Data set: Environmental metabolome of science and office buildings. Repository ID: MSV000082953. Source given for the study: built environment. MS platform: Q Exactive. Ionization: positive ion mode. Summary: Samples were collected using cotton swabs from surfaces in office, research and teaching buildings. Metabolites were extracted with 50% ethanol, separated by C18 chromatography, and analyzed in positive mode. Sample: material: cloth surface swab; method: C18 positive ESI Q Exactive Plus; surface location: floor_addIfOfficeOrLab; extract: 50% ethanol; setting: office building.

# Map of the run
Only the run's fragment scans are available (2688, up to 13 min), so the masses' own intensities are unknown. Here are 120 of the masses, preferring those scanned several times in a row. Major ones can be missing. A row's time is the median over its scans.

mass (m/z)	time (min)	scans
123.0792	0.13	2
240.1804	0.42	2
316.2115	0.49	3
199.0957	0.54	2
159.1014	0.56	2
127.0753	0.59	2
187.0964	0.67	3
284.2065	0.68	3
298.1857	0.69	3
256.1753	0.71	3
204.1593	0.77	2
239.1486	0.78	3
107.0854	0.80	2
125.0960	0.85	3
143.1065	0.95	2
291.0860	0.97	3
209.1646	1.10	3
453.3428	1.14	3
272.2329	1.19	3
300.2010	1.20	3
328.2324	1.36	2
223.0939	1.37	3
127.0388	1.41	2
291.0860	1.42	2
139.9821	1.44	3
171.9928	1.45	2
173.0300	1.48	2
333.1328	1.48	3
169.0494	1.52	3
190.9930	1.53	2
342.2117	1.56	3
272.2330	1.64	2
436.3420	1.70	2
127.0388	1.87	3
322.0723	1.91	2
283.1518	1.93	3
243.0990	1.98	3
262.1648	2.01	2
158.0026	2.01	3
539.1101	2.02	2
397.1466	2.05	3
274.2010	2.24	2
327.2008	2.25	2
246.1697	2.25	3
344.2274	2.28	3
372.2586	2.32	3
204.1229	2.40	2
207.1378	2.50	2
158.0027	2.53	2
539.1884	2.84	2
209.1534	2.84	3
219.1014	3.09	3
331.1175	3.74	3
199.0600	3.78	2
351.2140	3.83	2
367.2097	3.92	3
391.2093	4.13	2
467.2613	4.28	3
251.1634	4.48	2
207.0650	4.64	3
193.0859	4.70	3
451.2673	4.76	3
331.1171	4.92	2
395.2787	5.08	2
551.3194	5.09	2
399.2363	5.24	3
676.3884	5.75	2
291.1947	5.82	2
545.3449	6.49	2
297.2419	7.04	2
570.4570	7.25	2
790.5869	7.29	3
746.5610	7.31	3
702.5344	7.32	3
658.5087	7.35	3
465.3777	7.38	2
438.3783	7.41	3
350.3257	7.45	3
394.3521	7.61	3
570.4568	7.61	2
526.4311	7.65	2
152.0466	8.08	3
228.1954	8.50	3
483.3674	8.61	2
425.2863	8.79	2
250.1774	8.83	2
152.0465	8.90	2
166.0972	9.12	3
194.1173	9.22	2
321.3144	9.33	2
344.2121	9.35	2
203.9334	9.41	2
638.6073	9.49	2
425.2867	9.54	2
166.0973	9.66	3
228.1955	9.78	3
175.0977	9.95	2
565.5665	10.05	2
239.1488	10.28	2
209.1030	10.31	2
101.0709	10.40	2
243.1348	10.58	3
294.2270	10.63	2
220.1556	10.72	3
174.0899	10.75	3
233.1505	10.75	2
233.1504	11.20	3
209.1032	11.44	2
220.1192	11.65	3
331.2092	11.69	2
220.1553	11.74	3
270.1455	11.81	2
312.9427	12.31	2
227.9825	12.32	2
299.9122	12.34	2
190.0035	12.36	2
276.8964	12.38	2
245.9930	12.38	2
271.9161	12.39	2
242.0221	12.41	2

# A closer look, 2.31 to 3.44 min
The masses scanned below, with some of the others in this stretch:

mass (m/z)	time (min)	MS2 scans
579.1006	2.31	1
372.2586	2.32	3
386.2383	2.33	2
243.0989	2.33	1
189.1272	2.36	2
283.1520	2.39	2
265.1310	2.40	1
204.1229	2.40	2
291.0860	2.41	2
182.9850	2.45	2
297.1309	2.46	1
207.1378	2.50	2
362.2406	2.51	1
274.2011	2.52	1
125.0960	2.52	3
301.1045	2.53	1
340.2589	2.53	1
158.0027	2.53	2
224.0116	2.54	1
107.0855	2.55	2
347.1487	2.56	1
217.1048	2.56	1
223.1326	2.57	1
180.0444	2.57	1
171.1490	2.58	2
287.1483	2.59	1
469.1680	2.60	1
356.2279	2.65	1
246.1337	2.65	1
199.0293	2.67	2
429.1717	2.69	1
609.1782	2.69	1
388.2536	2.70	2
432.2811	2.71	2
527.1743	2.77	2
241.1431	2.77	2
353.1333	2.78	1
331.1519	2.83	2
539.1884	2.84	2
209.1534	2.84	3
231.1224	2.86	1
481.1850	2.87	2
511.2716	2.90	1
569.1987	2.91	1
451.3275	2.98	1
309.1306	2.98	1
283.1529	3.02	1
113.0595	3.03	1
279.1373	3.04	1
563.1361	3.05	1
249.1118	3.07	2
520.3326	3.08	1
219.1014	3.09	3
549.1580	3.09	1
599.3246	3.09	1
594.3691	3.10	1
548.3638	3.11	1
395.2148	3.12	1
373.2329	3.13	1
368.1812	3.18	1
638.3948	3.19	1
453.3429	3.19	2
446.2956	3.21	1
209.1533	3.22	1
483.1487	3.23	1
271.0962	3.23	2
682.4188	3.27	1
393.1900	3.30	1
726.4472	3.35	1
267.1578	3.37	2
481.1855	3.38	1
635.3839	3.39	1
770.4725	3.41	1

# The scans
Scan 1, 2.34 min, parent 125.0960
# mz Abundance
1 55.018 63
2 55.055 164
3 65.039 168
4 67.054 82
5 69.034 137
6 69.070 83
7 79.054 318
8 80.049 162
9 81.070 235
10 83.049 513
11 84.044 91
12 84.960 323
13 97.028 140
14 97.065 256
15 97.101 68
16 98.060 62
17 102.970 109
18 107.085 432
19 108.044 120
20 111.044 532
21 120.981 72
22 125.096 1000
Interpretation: Composition C8H13O+; not identified further.
Annotated peaks: 125.096 C8H13O+ (precursor) | 107.085 C8H11+ (H2O lost) | 97.101 C7H13+ (CO lost) | 97.065 C6H9O+ (C2H4 lost) | 83.049 C5H7O+ (C3H6 lost) | 81.070 C6H9+ (C2H4O lost) | 79.054 C6H7+ (C2H6O lost) | 69.070 C5H9+ (C3H4O lost) | 69.034 C4H5O+ (C4H8 lost) | 67.054 C5H7+ (C3H6O lost) | 65.039 C5H5+ (C3H8O lost) | 55.055 C4H7+ (C4H6O lost) | 55.018 C3H3O+ (C5H10 lost)

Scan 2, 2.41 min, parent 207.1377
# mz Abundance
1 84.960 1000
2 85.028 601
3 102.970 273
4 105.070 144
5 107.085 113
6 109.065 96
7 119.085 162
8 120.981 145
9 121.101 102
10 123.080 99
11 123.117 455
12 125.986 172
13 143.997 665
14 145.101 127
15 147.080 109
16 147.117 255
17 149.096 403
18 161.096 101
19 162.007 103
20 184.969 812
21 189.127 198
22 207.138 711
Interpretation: Composition C13H19O2+; not identified further.

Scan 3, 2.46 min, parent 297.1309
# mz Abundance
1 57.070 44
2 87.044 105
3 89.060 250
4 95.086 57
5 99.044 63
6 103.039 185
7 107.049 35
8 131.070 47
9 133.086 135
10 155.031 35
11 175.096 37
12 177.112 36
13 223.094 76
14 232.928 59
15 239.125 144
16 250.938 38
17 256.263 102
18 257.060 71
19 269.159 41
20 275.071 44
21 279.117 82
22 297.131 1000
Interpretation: Ion formula probably C13H22NaO6+. This ion alone may not settle the call.
Annotated peaks: 297.131 C13H22NaO6+ (precursor) | 239.125 C11H20NaO4+ (C2H2O2 lost) | 223.094 C10H16NaO4+ (C3H6O2 lost) | 177.112 C8H17O4+ | 175.096 C8H15O4+ | 155.031 C5H8NaO4+ | 133.086 C6H13O3+ | 131.070 C6H11O3+ | 107.049 C7H7O+ | 103.039 C4H7O3+ | 99.044 C5H7O2+ | 95.086 C7H11+ | 89.060 C4H9O2+ | 87.044 C4H7O2+ | 57.070 C4H9+

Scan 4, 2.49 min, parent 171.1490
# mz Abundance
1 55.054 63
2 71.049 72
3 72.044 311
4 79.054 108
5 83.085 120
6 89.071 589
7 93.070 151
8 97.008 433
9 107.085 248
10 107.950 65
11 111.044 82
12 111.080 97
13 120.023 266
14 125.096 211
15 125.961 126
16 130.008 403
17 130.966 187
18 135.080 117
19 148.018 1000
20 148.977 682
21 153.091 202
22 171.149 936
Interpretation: Ion formula probably C9H19N2O+. A better scan would help confirm this. Much of the strong signal is not assigned to this ion.

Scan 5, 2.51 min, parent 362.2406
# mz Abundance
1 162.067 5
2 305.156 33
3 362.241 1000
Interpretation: Composition C18H33N3NaO3+; not identified further. This ion alone may not settle the call.

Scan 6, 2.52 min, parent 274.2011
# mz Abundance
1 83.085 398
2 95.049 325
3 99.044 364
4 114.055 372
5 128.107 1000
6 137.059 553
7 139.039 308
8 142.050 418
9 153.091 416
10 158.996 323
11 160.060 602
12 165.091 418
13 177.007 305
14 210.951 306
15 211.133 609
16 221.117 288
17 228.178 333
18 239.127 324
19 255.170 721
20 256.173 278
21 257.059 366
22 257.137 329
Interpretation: Ion formula probably C14H28NO4+.
Annotated peaks: 211.133 C12H19O3+ | 160.060 C6H10NO4+ | 142.050 C6H8NO3+ | 139.039 C7H7O3+ | 137.059 C8H9O2+ | 128.107 C7H14NO+ | 114.055 C5H8NO2+ | 99.044 C5H7O2+ | 95.049 C6H7O+ | 83.085 C6H11+

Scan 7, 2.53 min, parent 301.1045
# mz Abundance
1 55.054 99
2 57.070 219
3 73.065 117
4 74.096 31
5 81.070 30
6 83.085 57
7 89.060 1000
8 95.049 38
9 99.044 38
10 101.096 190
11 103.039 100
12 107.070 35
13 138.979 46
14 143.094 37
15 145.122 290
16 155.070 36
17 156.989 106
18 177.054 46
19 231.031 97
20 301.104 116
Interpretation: Fragments with one fitting formula: 145.122 C8H17O2+, 103.039 C4H7O3+, 101.096 C6H13O+, 89.060 C4H9O2+, 83.085 C6H11+, 73.065 C4H9O+, 57.070 C4H9+, 55.054 C4H7+. Often a marker: 89.060 (polyethylene glycol unit); isomers are possible. Formula candidates: C10H22O8P+, score 0.37; C15H18NaO5+, score 0.10. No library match.

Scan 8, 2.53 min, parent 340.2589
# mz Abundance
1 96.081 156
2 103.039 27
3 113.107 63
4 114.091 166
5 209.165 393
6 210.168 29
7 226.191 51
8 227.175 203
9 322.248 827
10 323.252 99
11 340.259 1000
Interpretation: [M+H]+ of C18H33N3O3, probably O=C1CCCCCNC(=O)CCCCCNC(=O)CCCCCN1. Class: Lactams.
Candidates for C18H33N3O3 [M+H]+, with the chance of each: O=C1CCCCCNC(=O)CCCCCNC(=O)CCCCCN1 (0.74) | something else (0.26)
Annotated peaks: 340.259 C18H34N3O3+ (precursor) | 322.248 C18H32N3O2+ (H2O lost) | 227.175 C12H23N2O2+ | 226.191 C12H24N3O+ | 209.165 C12H21N2O+ | 114.091 C6H12NO+ | 113.107 C6H13N2+ | 96.081 C6H10N+

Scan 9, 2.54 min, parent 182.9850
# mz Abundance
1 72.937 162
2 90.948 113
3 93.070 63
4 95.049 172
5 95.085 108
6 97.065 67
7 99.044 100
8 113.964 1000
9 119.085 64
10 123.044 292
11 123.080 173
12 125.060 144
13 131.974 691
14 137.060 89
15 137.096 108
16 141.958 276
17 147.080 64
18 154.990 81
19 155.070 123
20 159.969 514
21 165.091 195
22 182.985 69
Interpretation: Likely iron adduct ion: FeC5H7N2O2+.

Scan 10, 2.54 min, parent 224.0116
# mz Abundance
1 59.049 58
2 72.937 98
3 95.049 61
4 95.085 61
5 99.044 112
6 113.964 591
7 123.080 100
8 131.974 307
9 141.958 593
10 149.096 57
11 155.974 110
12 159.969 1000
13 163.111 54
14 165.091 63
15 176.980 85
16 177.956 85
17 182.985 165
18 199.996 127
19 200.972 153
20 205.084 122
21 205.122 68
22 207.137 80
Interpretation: Likely iron adduct ion: FeC7H10N3O2+.

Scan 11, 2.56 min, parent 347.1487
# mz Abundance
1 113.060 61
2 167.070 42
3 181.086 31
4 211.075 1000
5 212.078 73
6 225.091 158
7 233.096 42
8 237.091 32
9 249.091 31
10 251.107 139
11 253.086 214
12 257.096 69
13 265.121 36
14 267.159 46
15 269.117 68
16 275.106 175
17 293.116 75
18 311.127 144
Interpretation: Tentatively Oc1ccc2cc1-c1cc(ccc1O)CC(O)C(O)CC(O)C(O)C2 or a related isomer (C19H22O6, [M+H]+).
Candidates for C19H22O6 [M+H]+, with the chance of each: Oc1ccc2cc1-c1cc(ccc1O)CC(O)C(O)CC(O)C(O)C2 (0.35) | Oc1ccc2cc1-c1cc(ccc1O)CC(O)C(O)C(O)CC(O)C2 (0.11) | something else (0.54)
Annotated peaks: 311.127 C19H19O4+ (2 H2O lost) | 275.106 C19H15O2+ | 269.117 C17H17O3+ (C2H6O3 lost) | 257.096 C19H13O+ | 253.086 C16H13O3+ | 251.107 C17H15O2+ | 233.096 C17H13O+ | 225.091 C15H13O2+ | 211.075 C14H11O2+ | 167.070 C9H11O3+ | 113.060 C6H9O2+

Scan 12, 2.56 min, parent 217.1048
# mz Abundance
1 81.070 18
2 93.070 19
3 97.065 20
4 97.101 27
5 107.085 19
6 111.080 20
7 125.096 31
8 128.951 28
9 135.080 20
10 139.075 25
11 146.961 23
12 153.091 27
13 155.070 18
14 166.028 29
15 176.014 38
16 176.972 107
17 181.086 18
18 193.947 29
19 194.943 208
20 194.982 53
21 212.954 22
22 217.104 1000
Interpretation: Ion formula probably C8H18NaO5+. A better scan would help confirm this.

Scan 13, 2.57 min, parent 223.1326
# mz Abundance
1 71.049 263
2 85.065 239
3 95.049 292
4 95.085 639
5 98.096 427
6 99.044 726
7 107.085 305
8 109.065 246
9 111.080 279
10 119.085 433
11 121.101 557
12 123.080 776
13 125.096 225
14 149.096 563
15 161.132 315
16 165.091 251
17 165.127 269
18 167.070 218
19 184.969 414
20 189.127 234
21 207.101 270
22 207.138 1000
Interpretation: Composition C13H19O3+; not identified further. A better scan would help confirm this.
Annotated peaks: 207.101 C12H15O3+ (CH4 lost) | 167.070 C9H11O3+ (C4H8 lost) | 165.127 C11H17O+ (C2H2O2 lost) | 165.091 C10H13O2+ (C3H6O lost) | 161.132 C12H17+ (CH2O3 lost) | 149.096 C10H13O+ (C3H6O2 lost) | 125.096 C8H13O+ (C5H6O2 lost) | 123.080 C8H11O+ | 121.101 C9H13+ | 119.085 C9H11+ | 111.080 C7H11O+ | 109.065 C7H9O+ | 107.085 C8H11+ | 99.044 C5H7O2+ | 95.085 C7H11+ | 95.049 C6H7O+ | 85.065 C5H9O+ | 71.049 C4H7O+

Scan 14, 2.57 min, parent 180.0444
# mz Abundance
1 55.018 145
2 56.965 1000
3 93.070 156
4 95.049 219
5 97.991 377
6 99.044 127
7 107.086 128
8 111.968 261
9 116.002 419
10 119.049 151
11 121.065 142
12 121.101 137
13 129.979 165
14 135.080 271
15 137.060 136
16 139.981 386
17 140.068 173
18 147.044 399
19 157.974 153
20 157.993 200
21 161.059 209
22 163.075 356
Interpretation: Fragments with one fitting formula: 55.018 C3H3O+. No formula scored well. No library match.

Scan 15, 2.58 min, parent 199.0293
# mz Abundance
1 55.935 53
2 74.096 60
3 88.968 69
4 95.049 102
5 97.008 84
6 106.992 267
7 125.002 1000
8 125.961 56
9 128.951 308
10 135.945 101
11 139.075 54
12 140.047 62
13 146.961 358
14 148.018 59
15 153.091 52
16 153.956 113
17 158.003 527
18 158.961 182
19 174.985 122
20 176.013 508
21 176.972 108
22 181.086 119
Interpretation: No formula scored well. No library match.

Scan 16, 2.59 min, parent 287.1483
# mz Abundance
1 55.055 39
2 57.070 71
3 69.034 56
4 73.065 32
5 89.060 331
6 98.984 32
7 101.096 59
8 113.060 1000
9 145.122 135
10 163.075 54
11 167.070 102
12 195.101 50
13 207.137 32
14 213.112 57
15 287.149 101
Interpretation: Ion formula probably C14H23O6+.
Candidates for C14H22O6 [M+H]+, with the chance of each: C=C(C)C(=O)OCCOCCOCCOC(=O)C(=C)C (0.26) | something else (0.74)
Annotated peaks: 287.149 C14H23O6+ (precursor) | 213.112 C11H17O4+ (C3H6O2 lost) | 195.101 C11H15O3+ (C3H8O3 lost) | 167.070 C9H11O3+ | 145.122 C8H17O2+ | 113.060 C6H9O2+ | 101.096 C6H13O+ | 89.060 C4H9O2+ | 69.034 C4H5O+ | 57.070 C4H9+

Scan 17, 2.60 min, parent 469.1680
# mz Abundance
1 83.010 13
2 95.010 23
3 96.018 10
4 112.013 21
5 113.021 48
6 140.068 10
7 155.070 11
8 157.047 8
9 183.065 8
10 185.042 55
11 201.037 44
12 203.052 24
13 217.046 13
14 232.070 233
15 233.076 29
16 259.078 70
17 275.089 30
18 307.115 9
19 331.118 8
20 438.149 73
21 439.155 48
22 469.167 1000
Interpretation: Tentatively COc1cc(C=CCO)cc(OC)c1OC(CO)COC1OC(CO)C(O)C(O)C1O or a related isomer (C20H30O11, [M+Na]+). Class: Organooxygen compounds.
Annotated peaks: 469.167 C20H30NaO11+ (precursor) | 438.149 C19H27NaO10+• | 275.089 C13H16NaO5+ | 259.078 C9H16NaO7+ | 232.070 C11H13NaO4+• | 217.046 C10H10NaO4+ | 203.052 C6H12NaO6+ | 201.037 C6H10NaO6+ | 185.042 C6H10NaO5+ | 155.070 C8H11O3+ | 113.021 C3H6NaO3+ | 95.010 C3H4NaO2+ | 83.010 C2H4NaO2+

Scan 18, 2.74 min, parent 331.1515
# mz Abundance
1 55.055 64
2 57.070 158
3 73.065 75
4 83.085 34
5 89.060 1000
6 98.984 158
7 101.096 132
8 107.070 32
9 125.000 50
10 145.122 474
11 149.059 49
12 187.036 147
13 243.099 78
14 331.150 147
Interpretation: C12H28O8P+; most likely C12H27O8P as [M+H]+. No structure assigned. Class: Organic phosphoric acids and derivatives.
Candidates for C12H27O8P [M+H]+, with the chance of each: CCCCOCCOCCOP(=O)(O)OCCOCCO (in silico) (0.19) | CCCCOCCOCCOCCOCCOP(=O)(O)O (0.03) | something else (0.78)
Annotated peaks: 331.150 C12H28O8P+ (precursor) | 243.099 C8H20O6P+ (C4H8O2 lost) | 187.036 C4H12O6P+ | 149.059 C9H9O2+ | 145.122 C8H17O2+ | 125.000 C2H6O4P+ | 101.096 C6H13O+ | 98.984 H4O4P+ | 89.060 C4H9O2+ | 73.065 C4H9O+ | 57.070 C4H9+ | 55.055 C4H7+

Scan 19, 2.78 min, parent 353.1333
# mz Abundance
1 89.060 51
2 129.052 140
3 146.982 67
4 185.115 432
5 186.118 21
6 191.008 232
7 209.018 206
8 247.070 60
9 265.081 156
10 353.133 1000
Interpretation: Appears at about the same time as scan 18, and together they fit one molecule, C12H27O8P, as [M+H]+ there and [M+Na]+ here. Tentatively CCCCOCCOCCOCCOCCOP(=O)(O)O or a related isomer (C12H27O8P, [M+Na]+).
Annotated peaks: 353.133 C12H27NaO8P+ (precursor) | 265.081 C8H19NaO6P+ (C4H8O2 lost) | 247.070 C8H17NaO5P+ | 209.018 C4H11NaO6P+ | 191.008 C4H9NaO5P+ | 185.115 C8H18NaO3+ | 146.982 C2H5NaO4P+ | 129.052 C4H10NaO3+ | 89.060 C4H9O2+

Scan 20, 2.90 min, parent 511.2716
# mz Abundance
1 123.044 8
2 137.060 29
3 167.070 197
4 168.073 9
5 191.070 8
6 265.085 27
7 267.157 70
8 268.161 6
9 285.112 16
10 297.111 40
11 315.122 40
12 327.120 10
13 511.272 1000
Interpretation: C21H44NaO12+; most likely C21H44O12 as [M+Na]+. No structure assigned. This ion alone may not settle the call.
Annotated peaks: 511.272 C21H44NaO12+ (precursor) | 167.070 C9H11O3+ | 137.060 C8H9O2+

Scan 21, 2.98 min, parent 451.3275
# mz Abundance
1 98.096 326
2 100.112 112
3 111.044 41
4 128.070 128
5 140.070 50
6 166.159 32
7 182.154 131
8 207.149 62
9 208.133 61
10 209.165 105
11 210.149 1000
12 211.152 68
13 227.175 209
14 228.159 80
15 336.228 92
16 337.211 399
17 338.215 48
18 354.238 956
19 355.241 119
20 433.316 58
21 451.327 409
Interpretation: C24H43N4O4+; most likely C24H42N4O4 as [M+H]+. No structure assigned. Class: Lactams.
Candidates for C24H42N4O4 [M+H]+, with the chance of each: O=C1CCCCC(=O)NCCCCCCNC(=O)CCCCC(=O)NCCCCC=CN1 (in silico) (0.15) | something else (0.85)
Annotated peaks: 451.327 C24H43N4O4+ (precursor) | 433.316 C24H41N4O3+ (H2O lost) | 354.238 C18H32N3O4+ (C6H11N lost) | 337.211 C18H29N2O4+ | 336.228 C18H30N3O3+ | 228.159 C12H22NO3+ | 227.175 C12H23N2O2+ | 210.149 C12H20NO2+ | 209.165 C12H21N2O+ | 208.133 C12H18NO2+ | 207.149 C12H19N2O+ | 182.154 C11H20NO+ | 140.070 C7H10NO2+ | 128.070 C6H10NO2+ | 111.044 C6H7O2+ | 100.112 C6H14N+ | 98.096 C6H12N+

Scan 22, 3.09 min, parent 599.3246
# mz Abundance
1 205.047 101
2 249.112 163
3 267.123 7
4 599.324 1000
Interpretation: C25H52NaO14+; most likely C25H52O14 as [M+Na]+. No structure assigned. Class: Glycerolipids. This ion alone may not settle the call.
Annotated peaks: 599.324 C25H52NaO14+ (precursor) | 267.123 C14H19O5+ | 249.112 C14H17O4+

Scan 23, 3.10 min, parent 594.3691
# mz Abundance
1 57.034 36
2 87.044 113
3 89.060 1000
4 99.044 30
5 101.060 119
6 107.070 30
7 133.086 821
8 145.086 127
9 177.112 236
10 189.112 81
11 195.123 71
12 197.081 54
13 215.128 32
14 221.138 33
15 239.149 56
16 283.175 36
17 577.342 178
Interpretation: Comes out with scan 22, and the two masses fit one molecule, C25H52O14, as [M+Na]+ there and [M+NH4]+ here. The ion is then C25H56NO14+.
Annotated peaks: 577.342 C25H53O14+ (NH3 lost) | 221.138 C10H21O5+ | 177.112 C8H17O4+ | 133.086 C6H13O3+ | 89.060 C4H9O2+ | 87.044 C4H7O2+

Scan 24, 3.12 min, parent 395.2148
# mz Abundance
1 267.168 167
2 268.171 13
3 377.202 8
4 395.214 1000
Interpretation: C18H32N2NaO6+; most likely C18H32N2O6 as [M+Na]+. No structure assigned.
Candidates for C18H32N2O6 [M+Na]+, with the chance of each: O=C(O)CCCCC(=O)NCCCCCCNC(=O)CCCCC(=O)O (0.20) | something else (0.80)
Annotated peaks: 395.214 C18H32N2NaO6+ (precursor) | 267.168 C12H24N2NaO3+

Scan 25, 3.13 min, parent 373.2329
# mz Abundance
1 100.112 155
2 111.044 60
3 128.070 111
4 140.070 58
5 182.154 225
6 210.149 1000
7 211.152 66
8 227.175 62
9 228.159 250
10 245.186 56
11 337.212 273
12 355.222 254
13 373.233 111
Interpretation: Comes out with scan 24, and the two masses fit one molecule, C18H32N2O6, as [M+Na]+ there and [M+H]+ here. [M+H]+ of C18H32N2O6, probably O=C(O)CCCCC(=O)NCCCCCCNC(=O)CCCCC(=O)O.
Candidates for C18H32N2O6 [M+H]+, with the chance of each: O=C(O)CCCCC(=O)NCCCCCCNC(=O)CCCCC(=O)O (0.76) | something else (0.24)
Annotated peaks: 373.233 C18H33N2O6+ (precursor) | 355.222 C18H31N2O5+ (H2O lost) | 337.212 C18H29N2O4+ (2 H2O lost) | 245.186 C12H25N2O3+ from *NCCCCCCNC(=O)CCCCC(=O)O | 228.159 C12H22NO3+ from *CCCCCCNC(=O)CCCCC(=O)O | 227.175 C12H23N2O2+ | 210.149 C12H20NO2+ | 182.154 C11H20NO+ | 140.070 C7H10NO2+ | 128.070 C6H10NO2+ | 111.044 C6H7O2+ | 100.112 C6H14N+

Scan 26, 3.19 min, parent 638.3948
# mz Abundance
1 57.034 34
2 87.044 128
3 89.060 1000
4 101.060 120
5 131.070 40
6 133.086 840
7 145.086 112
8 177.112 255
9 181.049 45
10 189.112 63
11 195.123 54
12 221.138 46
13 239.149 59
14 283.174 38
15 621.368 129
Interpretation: Level 3: related to the [M+NH4]+ ion of HO-PEG13-OH, OCCOCCOCCOCCOCCOCCOCCOCCOCCOCCOCCOCCOCCO, with +CH2O (+30.0106 Da). Formula C27H56O15, [M+NH4]+. The link is tentative.
Annotated peaks: 221.138 C10H21O5+ | 177.112 C8H17O4+ | 133.086 C6H13O3+ | 89.060 C4H9O2+ | 87.044 C4H7O2+

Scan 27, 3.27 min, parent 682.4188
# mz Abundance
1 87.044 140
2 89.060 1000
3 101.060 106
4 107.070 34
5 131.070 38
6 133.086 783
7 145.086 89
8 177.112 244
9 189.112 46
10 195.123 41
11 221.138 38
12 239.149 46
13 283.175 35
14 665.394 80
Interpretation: C29H64NO16+; most likely C29H60O16 as [M+NH4]+. No structure assigned.
Candidates for C29H60O16 [M+NH4]+, with the chance of each: OCCOCCOCCOCCOCCOCCOCCOCC(O)COCCOCCOCCOCCOCCOCCO (in silico) (0.12) | COC(O)COCCOCCOCCOCCOCCOCCOCCOCCOCCOCCOCCOCCOCCO (0.05) | OCCOCCOCCOCCOCCOCCOCC(O)CC(O)COCCOCCOCCOCCOCCOCCO (in silico) (0.04) | something else (0.79)
Annotated peaks: 665.394 C29H61O16+ (NH3 lost) | 239.149 C10H23O6+ | 195.123 C8H19O5+ | 189.112 C9H17O4+ | 177.112 C8H17O4+ | 145.086 C7H13O3+ | 133.086 C6H13O3+ | 101.060 C5H9O2+ | 89.060 C4H9O2+ | 87.044 C4H7O2+

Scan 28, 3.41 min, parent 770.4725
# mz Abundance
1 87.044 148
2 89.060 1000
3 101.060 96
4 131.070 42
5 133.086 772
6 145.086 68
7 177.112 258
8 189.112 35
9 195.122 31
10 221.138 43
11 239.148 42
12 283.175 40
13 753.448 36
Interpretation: C33H72NO18+; most likely C33H68O18 as [M+NH4]+. No structure assigned.
Candidates for C33H68O18 [M+NH4]+, with the chance of each: OCCOCCOCCOCCOCCOCC(COCCOCCOCCOCCOCCO)OCCOCCOCCOCCOCCO (0.13) | something else (0.87)
Annotated peaks: 283.175 C12H27O7+ | 239.148 C10H23O6+ | 221.138 C10H21O5+ | 177.112 C8H17O4+ | 145.086 C7H13O3+ | 133.086 C6H13O3+ | 131.070 C6H11O3+ | 101.060 C5H9O2+ | 89.060 C4H9O2+ | 87.044 C4H7O2+

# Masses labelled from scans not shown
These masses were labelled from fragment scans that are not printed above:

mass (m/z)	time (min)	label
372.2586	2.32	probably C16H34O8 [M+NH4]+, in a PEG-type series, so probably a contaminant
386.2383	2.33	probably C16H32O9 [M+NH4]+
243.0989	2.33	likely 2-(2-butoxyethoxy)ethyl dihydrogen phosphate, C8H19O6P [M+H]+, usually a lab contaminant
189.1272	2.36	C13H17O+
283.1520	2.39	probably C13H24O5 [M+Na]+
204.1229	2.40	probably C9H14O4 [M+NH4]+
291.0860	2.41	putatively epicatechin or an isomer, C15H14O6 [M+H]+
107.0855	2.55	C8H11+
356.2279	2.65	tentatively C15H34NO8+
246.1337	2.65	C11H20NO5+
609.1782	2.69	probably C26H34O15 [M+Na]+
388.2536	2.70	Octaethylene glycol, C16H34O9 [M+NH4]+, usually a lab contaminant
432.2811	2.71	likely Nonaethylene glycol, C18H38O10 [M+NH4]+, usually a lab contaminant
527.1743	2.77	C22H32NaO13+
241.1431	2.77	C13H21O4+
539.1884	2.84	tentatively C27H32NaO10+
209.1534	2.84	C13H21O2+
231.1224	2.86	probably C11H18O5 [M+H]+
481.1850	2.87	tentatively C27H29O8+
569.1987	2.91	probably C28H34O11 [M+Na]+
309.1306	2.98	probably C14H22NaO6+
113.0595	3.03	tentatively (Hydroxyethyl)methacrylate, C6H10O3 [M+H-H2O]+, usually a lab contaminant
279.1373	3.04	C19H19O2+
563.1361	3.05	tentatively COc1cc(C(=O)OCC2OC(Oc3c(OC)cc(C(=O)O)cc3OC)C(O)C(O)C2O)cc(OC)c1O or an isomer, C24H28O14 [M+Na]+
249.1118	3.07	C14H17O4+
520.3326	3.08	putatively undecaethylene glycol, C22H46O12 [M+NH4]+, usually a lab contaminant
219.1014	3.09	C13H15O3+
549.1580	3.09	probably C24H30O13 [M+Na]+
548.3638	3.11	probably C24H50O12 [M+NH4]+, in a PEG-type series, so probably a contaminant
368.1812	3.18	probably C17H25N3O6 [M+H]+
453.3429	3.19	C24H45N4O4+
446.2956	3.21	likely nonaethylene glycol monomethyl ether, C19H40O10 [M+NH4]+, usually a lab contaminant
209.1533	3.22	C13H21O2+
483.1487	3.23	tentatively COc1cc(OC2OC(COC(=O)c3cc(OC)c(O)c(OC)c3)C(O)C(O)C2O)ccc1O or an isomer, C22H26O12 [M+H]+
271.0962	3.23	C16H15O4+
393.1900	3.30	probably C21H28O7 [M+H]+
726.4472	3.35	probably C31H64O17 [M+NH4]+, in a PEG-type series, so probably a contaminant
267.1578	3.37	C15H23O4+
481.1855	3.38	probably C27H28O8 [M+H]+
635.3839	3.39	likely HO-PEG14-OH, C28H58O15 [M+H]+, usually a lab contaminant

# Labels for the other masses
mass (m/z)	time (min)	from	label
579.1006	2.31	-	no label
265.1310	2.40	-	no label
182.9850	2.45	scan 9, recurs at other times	probably an iron adduct ion (perhaps background, or a peak's tail)
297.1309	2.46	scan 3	tentatively C13H22NaO6+
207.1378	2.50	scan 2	probably C13H19O2+
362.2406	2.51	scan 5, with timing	probably [M+Na]+ of the molecule that gives 340.2589 (likely O=C1CCCCCNC(=O)CCCCCNC(=O)CCCCCN1), usually a lab contaminant
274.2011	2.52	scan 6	tentatively C14H28NO4+
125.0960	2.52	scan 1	C8H13O+
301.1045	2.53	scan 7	no label
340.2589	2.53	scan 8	likely O=C1CCCCCNC(=O)CCCCCNC(=O)CCCCCN1, C18H33N3O3 [M+H]+, usually a lab contaminant
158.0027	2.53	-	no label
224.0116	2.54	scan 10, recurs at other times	probably an iron adduct ion (perhaps background, or a peak's tail)
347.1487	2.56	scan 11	tentatively Oc1ccc2cc1-c1cc(ccc1O)CC(O)C(O)CC(O)C(O)C2 or an isomer, C19H22O6 [M+H]+
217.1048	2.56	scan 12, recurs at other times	tentatively C8H18NaO5+ (perhaps background, or a peak's tail)
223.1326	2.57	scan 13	probably C13H19O3+
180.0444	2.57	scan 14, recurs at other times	no label (perhaps background, or a peak's tail)
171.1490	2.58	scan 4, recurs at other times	tentatively C9H19N2O+ (the spectrum may be mixed) (perhaps background, or a peak's tail)
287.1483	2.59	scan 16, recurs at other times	tentatively C14H23O6+ (perhaps background, or a peak's tail)
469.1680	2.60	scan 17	tentatively COc1cc(C=CCO)cc(OC)c1OC(CO)COC1OC(CO)C(O)C(O)C1O or an isomer, C20H30O11 [M+Na]+
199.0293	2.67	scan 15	no label
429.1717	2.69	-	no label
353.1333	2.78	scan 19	tentatively CCCCOCCOCCOCCOCCOP(=O)(O)O or an isomer, C12H27O8P [M+Na]+, usually a lab contaminant
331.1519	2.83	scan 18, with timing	probably [M+H]+ of the molecule that gives 353.1333 (tentatively CCCCOCCOCCOCCOCCOP(=O)(O)O or an isomer), usually a lab contaminant
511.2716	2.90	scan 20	probably C21H44O12 [M+Na]+
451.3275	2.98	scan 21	probably C24H42N4O4 [M+H]+
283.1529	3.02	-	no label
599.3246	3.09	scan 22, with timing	probably [M+Na]+ of the molecule that gives 594.3691 (C25H52O14), in a PEG-type series, so probably a contaminant
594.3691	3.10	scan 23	probably C25H52O14 [M+NH4]+, in a PEG-type series, so probably a contaminant
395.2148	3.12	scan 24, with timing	probably [M+Na]+ of the molecule that gives 373.2329 (likely O=C(O)CCCCC(=O)NCCCCCCNC(=O)CCCCC(=O)O), usually a lab contaminant
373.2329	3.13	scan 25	likely O=C(O)CCCCC(=O)NCCCCCCNC(=O)CCCCC(=O)O, C18H32N2O6 [M+H]+, usually a lab contaminant
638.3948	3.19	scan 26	probably C27H56O15 [M+NH4]+, in a PEG-type series, so probably a contaminant
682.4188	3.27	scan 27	probably C29H60O16 [M+NH4]+, in a PEG-type series, so probably a contaminant
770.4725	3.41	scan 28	probably C33H68O18 [M+NH4]+, in a PEG-type series, so probably a contaminant

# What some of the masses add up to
- At 2.53 min, 2 masses probably come from one molecule, likely O=C1CCCCCNC(=O)CCCCCNC(=O)CCCCCN1 (C18H33N3O3), usually a lab contaminant: 340.2589 [M+H]+ and 362.2406 [M+Na]+.
- At 2.78 min, 2 masses probably come from one molecule, tentatively CCCCOCCOCCOCCOCCOP(=O)(O)O or an isomer (C12H27O8P), usually a lab contaminant: 353.1333 [M+Na]+ and 331.1519 [M+H]+.
- At 3.10 min, 2 masses probably come from one molecule, C25H52O14, in a PEG-type series, so probably a contaminant: 594.3691 [M+NH4]+ and 599.3246 [M+Na]+.
- At 3.13 min, 2 masses probably come from one molecule, likely O=C(O)CCCCC(=O)NCCCCCCNC(=O)CCCCC(=O)O (C18H32N2O6), usually a lab contaminant: 373.2329 [M+H]+ and 395.2148 [M+Na]+.